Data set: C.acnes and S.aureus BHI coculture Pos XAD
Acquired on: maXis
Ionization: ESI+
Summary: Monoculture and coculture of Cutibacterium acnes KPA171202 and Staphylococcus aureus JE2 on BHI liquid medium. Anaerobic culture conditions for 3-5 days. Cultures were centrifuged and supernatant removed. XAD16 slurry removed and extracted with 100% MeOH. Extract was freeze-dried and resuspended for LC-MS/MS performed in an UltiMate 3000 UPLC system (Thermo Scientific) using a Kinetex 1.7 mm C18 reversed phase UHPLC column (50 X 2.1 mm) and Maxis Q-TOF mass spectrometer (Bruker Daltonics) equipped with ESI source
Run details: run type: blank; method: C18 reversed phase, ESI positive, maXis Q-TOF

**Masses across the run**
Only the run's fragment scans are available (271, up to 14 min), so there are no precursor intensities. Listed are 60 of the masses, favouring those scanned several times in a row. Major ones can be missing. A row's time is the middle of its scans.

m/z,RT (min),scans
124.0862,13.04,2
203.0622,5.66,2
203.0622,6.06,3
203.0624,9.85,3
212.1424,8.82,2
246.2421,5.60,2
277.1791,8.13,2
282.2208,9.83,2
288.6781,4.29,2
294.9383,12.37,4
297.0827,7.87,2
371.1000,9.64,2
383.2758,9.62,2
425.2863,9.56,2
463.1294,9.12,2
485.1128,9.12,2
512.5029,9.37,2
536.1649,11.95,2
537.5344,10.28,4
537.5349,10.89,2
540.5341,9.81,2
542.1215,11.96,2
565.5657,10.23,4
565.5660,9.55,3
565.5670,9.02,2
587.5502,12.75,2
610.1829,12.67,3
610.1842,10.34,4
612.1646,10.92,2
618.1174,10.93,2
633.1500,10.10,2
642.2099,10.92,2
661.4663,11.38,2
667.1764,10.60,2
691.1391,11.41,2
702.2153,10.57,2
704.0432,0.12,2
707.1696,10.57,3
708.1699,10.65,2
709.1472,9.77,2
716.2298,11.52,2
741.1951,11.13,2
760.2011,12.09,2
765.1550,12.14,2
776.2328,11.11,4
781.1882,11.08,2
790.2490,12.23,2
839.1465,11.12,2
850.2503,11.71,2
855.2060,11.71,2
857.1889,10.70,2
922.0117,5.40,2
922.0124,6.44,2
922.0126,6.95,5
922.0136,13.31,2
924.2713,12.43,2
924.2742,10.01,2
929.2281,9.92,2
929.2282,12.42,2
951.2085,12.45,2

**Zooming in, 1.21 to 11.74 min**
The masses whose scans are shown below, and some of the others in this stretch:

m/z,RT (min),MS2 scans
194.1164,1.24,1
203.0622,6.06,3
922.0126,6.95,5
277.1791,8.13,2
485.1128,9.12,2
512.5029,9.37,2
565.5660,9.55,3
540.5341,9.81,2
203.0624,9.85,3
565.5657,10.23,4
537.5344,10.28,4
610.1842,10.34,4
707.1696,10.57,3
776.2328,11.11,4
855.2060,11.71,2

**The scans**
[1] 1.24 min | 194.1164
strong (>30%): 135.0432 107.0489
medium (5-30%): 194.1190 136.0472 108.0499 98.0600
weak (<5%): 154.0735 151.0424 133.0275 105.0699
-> Composition C11H16NO2+; not identified further.
Candidates, with the chance of each: (4-carboxyphenyl)methyl-trimethylazanium, C[N+](C)(C)Cc1ccc(C(=O)O)cc1 as [M]+ (0.14); 2-phenyl-2-(trimethylazaniumyl)acetate, C[N+](C)(C)C(C(=O)[O-])c1ccccc1 as [M+H]+ (0.03); C[N+](C)(C)CC(=O)c1ccc(O)cc1 as [M]+ (in silico) (0.03); not listed (0.80)

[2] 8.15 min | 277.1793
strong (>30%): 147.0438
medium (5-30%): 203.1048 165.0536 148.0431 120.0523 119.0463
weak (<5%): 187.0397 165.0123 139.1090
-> C17H25O3+; most likely C17H24O3 as [M+H]+. No structure assigned.
Candidates for C17H24O3 [M+H]+, with the chance of each: 3,5-Di-tert-butyl-4-hydroxycinnamic acid, (E)-, CC(C)(C)c1cc(C=CC(=O)O)cc(C(C)(C)C)c1O (0.48); butyl 3-(4-butoxyphenyl)prop-2-enoate, CCCCOC(=O)C=Cc1ccc(OCCCC)cc1 (0.06); not listed (0.46)

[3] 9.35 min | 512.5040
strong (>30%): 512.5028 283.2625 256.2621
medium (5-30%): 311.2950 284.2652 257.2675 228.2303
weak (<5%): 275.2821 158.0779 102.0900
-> Composition C32H66NO3+; not identified further.

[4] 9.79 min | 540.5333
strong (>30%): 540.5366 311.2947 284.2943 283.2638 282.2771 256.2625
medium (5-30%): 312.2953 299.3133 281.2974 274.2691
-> Composition C34H70NO3+; not identified further.

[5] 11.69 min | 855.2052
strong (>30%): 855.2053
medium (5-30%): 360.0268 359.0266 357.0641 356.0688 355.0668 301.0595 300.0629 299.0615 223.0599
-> Level 3: related to the [M+K]+ ion of Kaempferol-3-O-galactoside-6''-rhamnoside-3'''-rha, CC1OC(OC2C(O)C(C)OC(OCC3OC(Oc4c(-c5ccc(O)cc5)oc5cc(O)cc(O)c5c4=O)C(O)C(O)C3O)C2O)C(O)C(O)C1O, with +C6H4 (+76.0313 Da). 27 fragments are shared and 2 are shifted. Likely C39H44O19, observed as [M+K]+. The formula is firmer than the structure.

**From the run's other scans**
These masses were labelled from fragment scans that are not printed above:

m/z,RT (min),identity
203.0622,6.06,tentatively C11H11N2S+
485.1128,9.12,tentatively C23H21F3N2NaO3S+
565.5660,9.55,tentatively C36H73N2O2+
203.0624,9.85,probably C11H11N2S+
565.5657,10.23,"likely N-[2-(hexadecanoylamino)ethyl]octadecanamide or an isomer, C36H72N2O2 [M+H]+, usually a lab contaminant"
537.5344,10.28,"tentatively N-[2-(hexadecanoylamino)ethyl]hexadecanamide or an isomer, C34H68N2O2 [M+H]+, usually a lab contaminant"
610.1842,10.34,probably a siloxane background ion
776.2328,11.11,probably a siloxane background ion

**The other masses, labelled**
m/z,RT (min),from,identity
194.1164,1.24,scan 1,C11H16NO2+
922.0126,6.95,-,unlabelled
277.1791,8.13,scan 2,probably C17H24O3 [M+H]+
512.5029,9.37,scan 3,C32H66NO3+
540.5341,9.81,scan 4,C34H70NO3+
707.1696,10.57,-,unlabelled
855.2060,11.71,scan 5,probably C39H44O19 [M+K]+